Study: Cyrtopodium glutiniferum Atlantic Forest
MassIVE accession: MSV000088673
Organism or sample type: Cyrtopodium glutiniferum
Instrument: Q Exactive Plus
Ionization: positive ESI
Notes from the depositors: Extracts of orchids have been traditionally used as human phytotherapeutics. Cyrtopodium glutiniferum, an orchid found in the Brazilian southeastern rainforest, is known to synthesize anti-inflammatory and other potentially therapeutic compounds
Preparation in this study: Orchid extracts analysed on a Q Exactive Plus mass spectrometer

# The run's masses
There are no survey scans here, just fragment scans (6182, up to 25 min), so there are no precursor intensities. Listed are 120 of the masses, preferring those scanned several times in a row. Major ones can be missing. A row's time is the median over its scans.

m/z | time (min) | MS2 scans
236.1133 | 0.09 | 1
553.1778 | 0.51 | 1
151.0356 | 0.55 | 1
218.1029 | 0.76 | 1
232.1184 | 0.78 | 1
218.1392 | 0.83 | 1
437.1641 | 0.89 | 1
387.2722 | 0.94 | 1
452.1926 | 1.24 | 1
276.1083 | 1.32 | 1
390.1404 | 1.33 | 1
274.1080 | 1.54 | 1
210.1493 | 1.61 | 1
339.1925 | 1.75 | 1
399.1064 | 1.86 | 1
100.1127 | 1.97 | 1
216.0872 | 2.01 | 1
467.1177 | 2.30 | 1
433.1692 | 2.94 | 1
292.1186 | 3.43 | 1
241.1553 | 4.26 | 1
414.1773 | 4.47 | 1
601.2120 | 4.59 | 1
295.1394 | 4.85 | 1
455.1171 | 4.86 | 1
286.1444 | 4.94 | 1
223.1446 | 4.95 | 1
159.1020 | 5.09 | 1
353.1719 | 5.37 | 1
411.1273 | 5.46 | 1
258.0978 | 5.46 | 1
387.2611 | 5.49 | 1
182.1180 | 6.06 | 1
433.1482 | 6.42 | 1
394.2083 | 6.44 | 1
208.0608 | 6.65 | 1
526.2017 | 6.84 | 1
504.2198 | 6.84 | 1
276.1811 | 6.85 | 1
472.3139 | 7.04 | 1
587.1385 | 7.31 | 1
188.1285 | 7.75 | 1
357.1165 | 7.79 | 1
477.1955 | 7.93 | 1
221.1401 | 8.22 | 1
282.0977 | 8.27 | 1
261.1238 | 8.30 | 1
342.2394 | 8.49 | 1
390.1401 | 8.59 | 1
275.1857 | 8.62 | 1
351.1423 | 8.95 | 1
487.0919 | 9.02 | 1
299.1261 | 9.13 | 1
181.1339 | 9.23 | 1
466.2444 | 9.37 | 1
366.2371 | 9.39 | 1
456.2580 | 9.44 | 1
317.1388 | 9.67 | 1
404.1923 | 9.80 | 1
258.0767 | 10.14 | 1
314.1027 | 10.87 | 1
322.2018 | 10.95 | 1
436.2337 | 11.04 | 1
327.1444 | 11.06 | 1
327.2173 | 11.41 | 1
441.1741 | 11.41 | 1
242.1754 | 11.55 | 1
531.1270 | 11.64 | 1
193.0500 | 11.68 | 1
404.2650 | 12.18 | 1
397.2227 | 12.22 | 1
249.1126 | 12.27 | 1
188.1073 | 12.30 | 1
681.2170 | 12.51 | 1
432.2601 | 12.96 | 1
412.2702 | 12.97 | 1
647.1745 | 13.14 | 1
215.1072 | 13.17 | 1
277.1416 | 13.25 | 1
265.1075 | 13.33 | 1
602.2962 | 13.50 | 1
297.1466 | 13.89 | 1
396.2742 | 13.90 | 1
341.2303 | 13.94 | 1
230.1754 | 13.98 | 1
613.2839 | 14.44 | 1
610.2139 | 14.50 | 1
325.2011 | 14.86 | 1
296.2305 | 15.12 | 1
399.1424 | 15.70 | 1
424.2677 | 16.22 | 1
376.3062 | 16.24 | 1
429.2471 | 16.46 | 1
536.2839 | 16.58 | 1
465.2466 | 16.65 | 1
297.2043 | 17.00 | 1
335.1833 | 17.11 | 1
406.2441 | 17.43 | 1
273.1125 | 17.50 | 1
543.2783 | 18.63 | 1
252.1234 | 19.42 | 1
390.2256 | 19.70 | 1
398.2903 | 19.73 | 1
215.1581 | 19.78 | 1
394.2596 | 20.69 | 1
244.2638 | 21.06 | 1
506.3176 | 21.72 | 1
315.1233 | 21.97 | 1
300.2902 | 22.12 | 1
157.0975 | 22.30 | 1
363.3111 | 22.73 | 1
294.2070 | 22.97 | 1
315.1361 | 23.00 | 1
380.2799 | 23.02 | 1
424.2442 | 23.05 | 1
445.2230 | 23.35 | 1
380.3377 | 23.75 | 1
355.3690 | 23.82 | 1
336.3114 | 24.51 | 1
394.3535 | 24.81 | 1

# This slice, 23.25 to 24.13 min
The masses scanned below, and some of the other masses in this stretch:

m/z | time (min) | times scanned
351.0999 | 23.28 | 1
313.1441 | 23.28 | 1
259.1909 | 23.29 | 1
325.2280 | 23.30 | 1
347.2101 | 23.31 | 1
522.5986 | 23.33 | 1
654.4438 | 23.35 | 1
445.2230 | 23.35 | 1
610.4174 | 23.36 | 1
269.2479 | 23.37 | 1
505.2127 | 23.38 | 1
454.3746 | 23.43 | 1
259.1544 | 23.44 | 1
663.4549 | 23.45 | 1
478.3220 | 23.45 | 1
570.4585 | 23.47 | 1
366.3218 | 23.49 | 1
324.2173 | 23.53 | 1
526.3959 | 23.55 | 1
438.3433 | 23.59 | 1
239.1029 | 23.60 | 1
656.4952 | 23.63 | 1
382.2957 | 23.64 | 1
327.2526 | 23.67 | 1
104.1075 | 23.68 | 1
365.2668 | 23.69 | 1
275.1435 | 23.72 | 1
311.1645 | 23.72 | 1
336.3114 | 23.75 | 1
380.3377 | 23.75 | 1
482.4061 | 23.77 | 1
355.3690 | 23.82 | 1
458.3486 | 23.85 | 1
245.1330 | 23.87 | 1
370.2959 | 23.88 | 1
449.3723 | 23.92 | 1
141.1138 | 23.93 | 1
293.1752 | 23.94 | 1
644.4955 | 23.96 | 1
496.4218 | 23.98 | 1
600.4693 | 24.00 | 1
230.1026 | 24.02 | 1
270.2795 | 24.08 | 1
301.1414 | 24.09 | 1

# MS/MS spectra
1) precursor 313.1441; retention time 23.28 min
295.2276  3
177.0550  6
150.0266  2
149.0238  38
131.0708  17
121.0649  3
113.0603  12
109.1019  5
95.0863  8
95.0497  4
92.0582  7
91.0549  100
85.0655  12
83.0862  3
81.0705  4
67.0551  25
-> Ion C19H21O4+, likely [M+H]+ of C19H20O4; structure open.
Peaks:
m/z 67.0551 C5H7+
m/z 81.0705 C6H9+
m/z 85.0655 C5H9O+
m/z 91.0549 C7H7+
m/z 95.0863 C7H11+
m/z 109.1019 C8H13+
m/z 113.0603 C6H9O2+
m/z 131.0708 C6H11O3+
m/z 149.0238 C8H5O3+
m/z 177.0550 C10H9O3+
Structure candidates for C19H20O4 [M+H]+, most likely first:
Benzyl butyl phthalate, CCCCOC(=O)c1ccccc1C(=O)OCc1ccccc1: 0.45
other: 0.55

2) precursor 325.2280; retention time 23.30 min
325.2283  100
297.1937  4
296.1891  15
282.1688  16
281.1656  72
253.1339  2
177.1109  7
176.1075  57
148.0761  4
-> The ion is C21H29N2O+. Class: Benzene and substituted derivatives.
Peaks:
m/z 148.0761 C9H10NO+
m/z 176.1075 C11H14NO+
m/z 281.1656 C18H21N2O+
m/z 296.1891 C19H24N2O+•
m/z 325.2283 C21H29N2O+ precursor

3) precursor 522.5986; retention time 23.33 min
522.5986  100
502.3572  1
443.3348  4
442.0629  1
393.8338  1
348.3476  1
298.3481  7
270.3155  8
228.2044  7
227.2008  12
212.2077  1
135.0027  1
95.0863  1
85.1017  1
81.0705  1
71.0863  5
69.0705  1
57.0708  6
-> Ion formula probably C36H76N+.

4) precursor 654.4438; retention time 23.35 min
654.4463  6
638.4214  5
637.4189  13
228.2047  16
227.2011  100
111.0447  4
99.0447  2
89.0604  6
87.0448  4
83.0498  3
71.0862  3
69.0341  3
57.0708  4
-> Ion C32H64NO12+, likely [M+NH4]+ of C32H60O12; structure open.
Peaks:
m/z 57.0708 C4H9+
m/z 87.0448 C4H7O2+
m/z 89.0604 C4H9O2+
m/z 227.2011 C14H27O2+
m/z 637.4189 C32H61O12+
m/z 654.4463 C32H64NO12+ precursor
Structure candidates for C32H60O12 [M+NH4]+, most likely first:
CCCCCCCCCCCC(=O)OCCOCCOCCOCCOCCOCCOCCOC(=O)CCCCC(=O)O: 0.10
CCCCCCCCCCCC(=O)OCCOCCOCCOCCOCCOCCOCCOC1COC2C(O)COC12 (in silico): 0.03
other: 0.87

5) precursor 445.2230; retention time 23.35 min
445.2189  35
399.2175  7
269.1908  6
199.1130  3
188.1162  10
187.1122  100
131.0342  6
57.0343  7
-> Ion C25H33O7+, likely [M+H]+ of C25H32O7; structure open. Class: Prenol lipids.
Peaks:
m/z 57.0343 C3H5O+
m/z 131.0342 C5H7O4+
m/z 187.1122 C13H15O+
m/z 269.1908 C19H25O+
m/z 399.2175 C24H31O5+

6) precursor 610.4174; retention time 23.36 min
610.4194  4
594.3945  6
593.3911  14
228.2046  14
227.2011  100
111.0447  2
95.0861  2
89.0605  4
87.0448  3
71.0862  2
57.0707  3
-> Ion C30H60NO11+, likely [M+NH4]+ of C30H56O11; structure open.
Peaks:
m/z 227.2011 C14H27O2+
m/z 593.3911 C30H57O11+
m/z 610.4194 C30H60NO11+ precursor
Structure candidates for C30H56O11 [M+NH4]+, most likely first:
CCCCCCCCCCCC(=O)OCCOCCOCCOCCOCCOCCOC(=O)CCCCC(=O)O: 0.16
other: 0.84

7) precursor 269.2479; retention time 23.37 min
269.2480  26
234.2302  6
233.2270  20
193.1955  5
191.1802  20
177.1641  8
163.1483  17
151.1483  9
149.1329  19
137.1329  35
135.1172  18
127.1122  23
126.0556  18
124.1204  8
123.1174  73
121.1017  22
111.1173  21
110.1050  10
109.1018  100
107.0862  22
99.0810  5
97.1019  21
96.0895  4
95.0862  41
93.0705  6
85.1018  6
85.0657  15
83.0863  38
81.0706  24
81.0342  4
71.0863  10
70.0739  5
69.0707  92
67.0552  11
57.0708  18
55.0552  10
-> Ion C17H33O2+, likely [M+H]+ of C17H32O2; structure open.
Peaks:
m/z 55.0552 C4H7+
m/z 57.0708 C4H9+
m/z 67.0552 C5H7+
m/z 69.0707 C5H9+
m/z 71.0863 C5H11+
m/z 81.0342 C5H5O+
m/z 81.0706 C6H9+
m/z 83.0863 C6H11+
m/z 85.0657 C5H9O+
m/z 85.1018 C6H13+
m/z 93.0705 C7H9+
m/z 95.0862 C7H11+
m/z 97.1019 C7H13+
m/z 99.0810 C6H11O+
m/z 107.0862 C8H11+
m/z 109.1018 C8H13+
m/z 111.1173 C8H15+
m/z 121.1017 C9H13+
m/z 123.1174 C9H15+
m/z 127.1122 C8H15O+
m/z 135.1172 C10H15+
m/z 137.1329 C10H17+
m/z 151.1483 C11H19+
m/z 191.1802 C14H23+
m/z 193.1955 C14H25+
m/z 233.2270 C17H29+
m/z 269.2480 C17H33O2+ precursor
Structure candidates for C17H32O2 [M+H]+, most likely first:
CC(O)CC1C(C)(O)CCC2C(C)(C)CCCC21C: 0.16
other: 0.84

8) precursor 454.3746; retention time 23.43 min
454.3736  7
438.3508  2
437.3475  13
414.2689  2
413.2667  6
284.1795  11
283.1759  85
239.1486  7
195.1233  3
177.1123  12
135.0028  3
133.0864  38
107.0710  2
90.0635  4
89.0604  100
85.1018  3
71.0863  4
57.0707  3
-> Ion C23H52NO7+, likely [M+NH4]+ of C23H48O7; structure open. Class: Organooxygen compounds.
Peaks:
m/z 89.0604 C4H9O2+
m/z 133.0864 C6H13O3+
m/z 177.1123 C8H17O4+
m/z 283.1759 C12H27O7+
m/z 454.3736 C23H52NO7+ precursor
Structure candidates for C23H48O7 [M+NH4]+, most likely first:
CCCCCCCCCCCOCCOCCOCCOCCOCCOCCO: 0.13
CCCCCCCCCC(C)OCCOCCOCCOCCOCCOCCO (in silico): 0.11
CCCCCCC(CCCC)OCCOCCOCCOCCOCCOCCO: 0.03
CCCCCCCCC(CC)OCCOCCOCCOCCOCCOCCO (in silico): 0.03
other: 0.70

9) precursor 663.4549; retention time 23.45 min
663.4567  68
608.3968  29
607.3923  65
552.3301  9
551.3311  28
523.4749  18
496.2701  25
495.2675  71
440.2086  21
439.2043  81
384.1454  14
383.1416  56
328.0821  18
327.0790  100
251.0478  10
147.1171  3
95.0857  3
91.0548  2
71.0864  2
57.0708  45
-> C42H63O4P, [M+H]+: Tris(2,4-di-tert-butylphenyl)phosphate or an isomer (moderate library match). CC(C)(C)c1ccc(OP(=O)(Oc2ccc(C(C)(C)C)cc2C(C)(C)C)Oc2ccc(C(C)(C)C)cc2C(C)(C)C)c(C(C)(C)C)c1. Belongs to Organic acids and derivatives > Organic phosphoric acids and derivatives.
Peaks:
m/z 327.0790 C18H16O4P+
m/z 383.1416 C22H24O4P+
m/z 439.2043 C26H32O4P+
m/z 495.2675 C30H40O4P+
m/z 551.3311 C34H48O4P+
m/z 607.3923 C38H56O4P+
m/z 663.4567 C42H64O4P+ precursor

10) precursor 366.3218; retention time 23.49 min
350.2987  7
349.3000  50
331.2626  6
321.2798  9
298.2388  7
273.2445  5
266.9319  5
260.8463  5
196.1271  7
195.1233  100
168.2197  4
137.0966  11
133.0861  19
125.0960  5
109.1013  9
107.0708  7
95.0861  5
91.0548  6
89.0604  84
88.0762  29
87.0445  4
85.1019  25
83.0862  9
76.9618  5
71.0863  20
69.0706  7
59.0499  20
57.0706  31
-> The ion is C19H44NO5+. Class: Organooxygen compounds.
Peaks:
m/z 57.0706 C4H9+
m/z 59.0499 C3H7O+
m/z 69.0706 C5H9+
m/z 71.0863 C5H11+
m/z 83.0862 C6H11+
m/z 85.1019 C6H13+
m/z 87.0445 C4H7O2+
m/z 91.0548 C7H7+
m/z 95.0861 C7H11+
m/z 107.0708 C4H11O3+
m/z 109.1013 C8H13+
m/z 125.0960 C8H13O+
m/z 137.0966 C9H13O+
m/z 195.1233 C8H19O5+
m/z 273.2445 C16H33O3+

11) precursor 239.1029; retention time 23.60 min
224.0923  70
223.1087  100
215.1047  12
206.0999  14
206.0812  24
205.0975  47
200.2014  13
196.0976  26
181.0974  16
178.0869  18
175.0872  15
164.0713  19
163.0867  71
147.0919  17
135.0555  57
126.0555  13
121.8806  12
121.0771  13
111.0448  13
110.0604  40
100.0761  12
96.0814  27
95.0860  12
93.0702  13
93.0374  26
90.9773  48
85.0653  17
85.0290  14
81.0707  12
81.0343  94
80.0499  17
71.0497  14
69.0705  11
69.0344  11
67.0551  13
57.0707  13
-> The ion is C11H15N2O4+.
Peaks:
m/z 57.0707 C4H9+
m/z 67.0551 C5H7+
m/z 69.0344 C4H5O+
m/z 69.0705 C5H9+
m/z 71.0497 C4H7O+
m/z 80.0499 C5H6N+
m/z 81.0343 C5H5O+
m/z 81.0707 C6H9+
m/z 85.0290 C4H5O2+
m/z 85.0653 C5H9O+
m/z 93.0702 C7H9+
m/z 95.0860 C7H11+
m/z 96.0814 C6H10N+
m/z 100.0761 C5H10NO+
m/z 110.0604 C6H8NO+
m/z 111.0448 C6H7O2+
m/z 121.0771 C7H9N2+
m/z 126.0555 C6H8NO2+
m/z 135.0555 C7H7N2O+
m/z 147.0919 C9H11N2+
m/z 163.0867 C9H11N2O+
m/z 164.0713 C9H10NO2+
m/z 175.0872 C10H11N2O+
m/z 178.0869 C10H12NO2+
m/z 181.0974 C9H13N2O2+
m/z 196.0976 C10H14NO3+

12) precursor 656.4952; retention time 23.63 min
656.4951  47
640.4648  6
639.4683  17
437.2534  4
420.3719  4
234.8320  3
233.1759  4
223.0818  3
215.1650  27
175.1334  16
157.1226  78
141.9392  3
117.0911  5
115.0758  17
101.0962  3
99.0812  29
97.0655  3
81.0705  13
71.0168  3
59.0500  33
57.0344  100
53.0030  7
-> Ion C33H70NO11+, likely [M+NH4]+ of C33H66O11; structure open. Class: Organooxygen compounds.
Peaks:
m/z 53.0030 C3HO+
m/z 57.0344 C3H5O+
m/z 59.0500 C3H7O+
m/z 81.0705 C6H9+
m/z 99.0812 C6H11O+
m/z 115.0758 C6H11O2+
m/z 117.0911 C6H13O2+
m/z 157.1226 C9H17O2+
m/z 175.1334 C9H19O3+
m/z 215.1650 C12H23O3+
m/z 233.1759 C12H25O4+
m/z 640.4648 C32H66NO11+
m/z 656.4951 C33H70NO11+ precursor
Structure candidates for C33H66O11 [M+NH4]+, most likely first:
C=CCOCC(C)OCC(C)OCC(C)OCC(C)OCC(C)OCC(C)OCC(C)OCC(C)OCC(C)OCC(C)O (in silico): 0.10
C=CCOC(C)COC(C)COC(C)COC(C)COC(C)COC(C)COC(C)COC(C)COC(C)COC(C)CO (in silico): 0.08
CCC(C)(C)C(=O)OCC(C)OCC(C)OCC(C)OCC(C)OCC(C)OCC(C)OCC(C)OCC(C)OCC(C)O: 0.03
C=CCOCCCOCCCOCCCOCCCOCCCOCCCOCCCOCCCOCCCOCC(C)O: 0.03
other: 0.76

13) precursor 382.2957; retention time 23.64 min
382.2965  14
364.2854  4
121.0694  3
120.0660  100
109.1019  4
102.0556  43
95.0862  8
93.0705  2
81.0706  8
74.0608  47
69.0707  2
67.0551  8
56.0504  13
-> The ion is C22H40NO4+.
Peaks:
m/z 56.0504 C3H6N+
m/z 67.0551 C5H7+
m/z 74.0608 C3H8NO+
m/z 81.0706 C6H9+
m/z 95.0862 C7H11+
m/z 102.0556 C4H8NO2+
m/z 109.1019 C8H13+
m/z 120.0660 C4H10NO3+
m/z 382.2965 C22H40NO4+ precursor

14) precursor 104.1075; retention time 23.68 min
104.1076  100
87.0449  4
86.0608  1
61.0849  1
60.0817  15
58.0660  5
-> The ion is C5H14NO+. Class: Organonitrogen compounds. Possibly formed in the source.
Peaks:
m/z 58.0660 C3H8N+
m/z 60.0817 C3H10N+
m/z 104.1076 C5H14NO+ precursor

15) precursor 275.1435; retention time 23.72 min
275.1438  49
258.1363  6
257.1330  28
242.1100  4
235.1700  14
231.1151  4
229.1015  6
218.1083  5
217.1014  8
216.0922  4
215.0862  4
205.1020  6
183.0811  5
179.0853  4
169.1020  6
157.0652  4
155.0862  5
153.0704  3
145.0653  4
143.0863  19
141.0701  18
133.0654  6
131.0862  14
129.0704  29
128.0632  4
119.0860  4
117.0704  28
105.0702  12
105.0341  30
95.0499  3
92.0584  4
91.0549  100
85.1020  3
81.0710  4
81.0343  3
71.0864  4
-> The ion is C20H19O+.
Peaks:
m/z 91.0549 C7H7+
m/z 105.0341 C7H5O+
m/z 105.0702 C8H9+
m/z 117.0704 C9H9+
m/z 119.0860 C9H11+
m/z 129.0704 C10H9+
m/z 131.0862 C10H11+
m/z 133.0654 C9H9O+
m/z 141.0701 C11H9+
m/z 143.0863 C11H11+
m/z 145.0653 C10H9O+
m/z 155.0862 C12H11+
m/z 169.1020 C13H13+
m/z 183.0811 C13H11O+
m/z 205.1020 C16H13+
m/z 215.0862 C17H11+
m/z 217.1014 C17H13+
m/z 229.1015 C18H13+
m/z 257.1330 C20H17+
m/z 275.1438 C20H19O+ precursor

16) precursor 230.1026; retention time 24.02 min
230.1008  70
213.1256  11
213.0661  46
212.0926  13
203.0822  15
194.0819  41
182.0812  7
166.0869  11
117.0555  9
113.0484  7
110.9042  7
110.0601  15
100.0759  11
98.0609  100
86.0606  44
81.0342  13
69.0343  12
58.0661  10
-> Losses from the precursor: H2O to 212.0926, 2 H2O to 194.0819, CH2O2 + H2O to 166.0869, C5H8O4 to 98.0609. Fragments with one fitting formula: 117.0555 C5H9O3+, 100.0759 C5H10NO+, 98.0609 C5H8NO+, 86.0606 C4H8NO+, 81.0342 C5H5O+, 69.0343 C4H5O+.

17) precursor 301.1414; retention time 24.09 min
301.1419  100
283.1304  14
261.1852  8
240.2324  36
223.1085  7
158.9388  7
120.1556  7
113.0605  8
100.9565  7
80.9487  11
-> The ion is C16H22NaO4+. Another ion of the same compound would help confirm this.

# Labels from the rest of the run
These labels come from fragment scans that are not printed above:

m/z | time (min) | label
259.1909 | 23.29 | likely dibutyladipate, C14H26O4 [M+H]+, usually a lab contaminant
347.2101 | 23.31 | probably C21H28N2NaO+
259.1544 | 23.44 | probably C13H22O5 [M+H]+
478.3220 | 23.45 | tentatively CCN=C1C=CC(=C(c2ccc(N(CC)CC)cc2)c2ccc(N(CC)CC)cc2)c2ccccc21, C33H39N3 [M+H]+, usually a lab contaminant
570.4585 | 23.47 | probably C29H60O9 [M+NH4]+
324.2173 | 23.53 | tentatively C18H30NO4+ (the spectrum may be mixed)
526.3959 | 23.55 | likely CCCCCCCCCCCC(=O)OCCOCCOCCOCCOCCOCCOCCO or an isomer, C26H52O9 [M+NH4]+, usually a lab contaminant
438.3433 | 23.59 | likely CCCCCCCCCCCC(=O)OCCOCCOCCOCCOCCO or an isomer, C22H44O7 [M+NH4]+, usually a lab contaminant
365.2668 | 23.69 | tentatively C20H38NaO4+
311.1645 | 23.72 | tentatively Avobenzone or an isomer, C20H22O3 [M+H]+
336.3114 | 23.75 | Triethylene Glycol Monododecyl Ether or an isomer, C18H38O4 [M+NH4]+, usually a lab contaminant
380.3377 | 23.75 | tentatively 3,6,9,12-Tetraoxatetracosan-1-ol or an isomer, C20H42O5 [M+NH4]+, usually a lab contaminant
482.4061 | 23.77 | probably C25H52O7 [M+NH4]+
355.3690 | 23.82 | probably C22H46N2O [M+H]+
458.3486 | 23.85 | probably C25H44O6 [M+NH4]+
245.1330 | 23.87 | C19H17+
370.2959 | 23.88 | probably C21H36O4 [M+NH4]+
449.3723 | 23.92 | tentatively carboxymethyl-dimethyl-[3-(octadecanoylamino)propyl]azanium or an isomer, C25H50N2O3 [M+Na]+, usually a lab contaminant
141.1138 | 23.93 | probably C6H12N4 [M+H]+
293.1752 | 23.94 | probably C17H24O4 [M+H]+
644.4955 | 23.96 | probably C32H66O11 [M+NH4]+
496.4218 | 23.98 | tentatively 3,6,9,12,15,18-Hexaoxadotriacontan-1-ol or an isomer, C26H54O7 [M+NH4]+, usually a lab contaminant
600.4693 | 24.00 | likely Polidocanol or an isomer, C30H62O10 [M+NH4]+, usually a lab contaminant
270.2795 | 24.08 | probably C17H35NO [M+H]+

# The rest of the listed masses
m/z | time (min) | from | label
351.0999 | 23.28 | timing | probably [M+K]+ of the molecule that gives 313.1441 (C19H20O4)
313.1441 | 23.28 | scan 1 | probably C19H20O4 [M+H]+
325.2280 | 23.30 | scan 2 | C21H29N2O+
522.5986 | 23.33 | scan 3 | tentatively C36H76N+
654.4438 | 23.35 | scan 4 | probably C32H60O12 [M+NH4]+
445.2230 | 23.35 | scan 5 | probably C25H32O7 [M+H]+
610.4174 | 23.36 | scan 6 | probably C30H56O11 [M+NH4]+
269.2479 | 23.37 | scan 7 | probably C17H32O2 [M+H]+
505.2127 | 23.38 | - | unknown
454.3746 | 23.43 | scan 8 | probably C23H48O7 [M+NH4]+
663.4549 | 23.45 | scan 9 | tentatively Tris(2,4-di-tert-butylphenyl)phosphate or an isomer, C42H63O4P [M+H]+, usually a lab contaminant
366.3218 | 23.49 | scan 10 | C19H44NO5+
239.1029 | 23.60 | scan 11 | C11H15N2O4+
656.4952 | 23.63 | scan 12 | probably C33H66O11 [M+NH4]+
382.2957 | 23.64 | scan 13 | C22H40NO4+
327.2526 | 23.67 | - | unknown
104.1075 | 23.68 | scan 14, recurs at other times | C5H14NO+ (perhaps background, or a peak's tail)
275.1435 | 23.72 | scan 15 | C20H19O+
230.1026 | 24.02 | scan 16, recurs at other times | unknown (perhaps background, or a peak's tail)
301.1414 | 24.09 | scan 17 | probably C16H22NaO4+

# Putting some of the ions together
- At 23.28 min, 2 masses probably come from one molecule, C19H20O4: 313.1441 [M+H]+ and 351.0999 [M+K]+.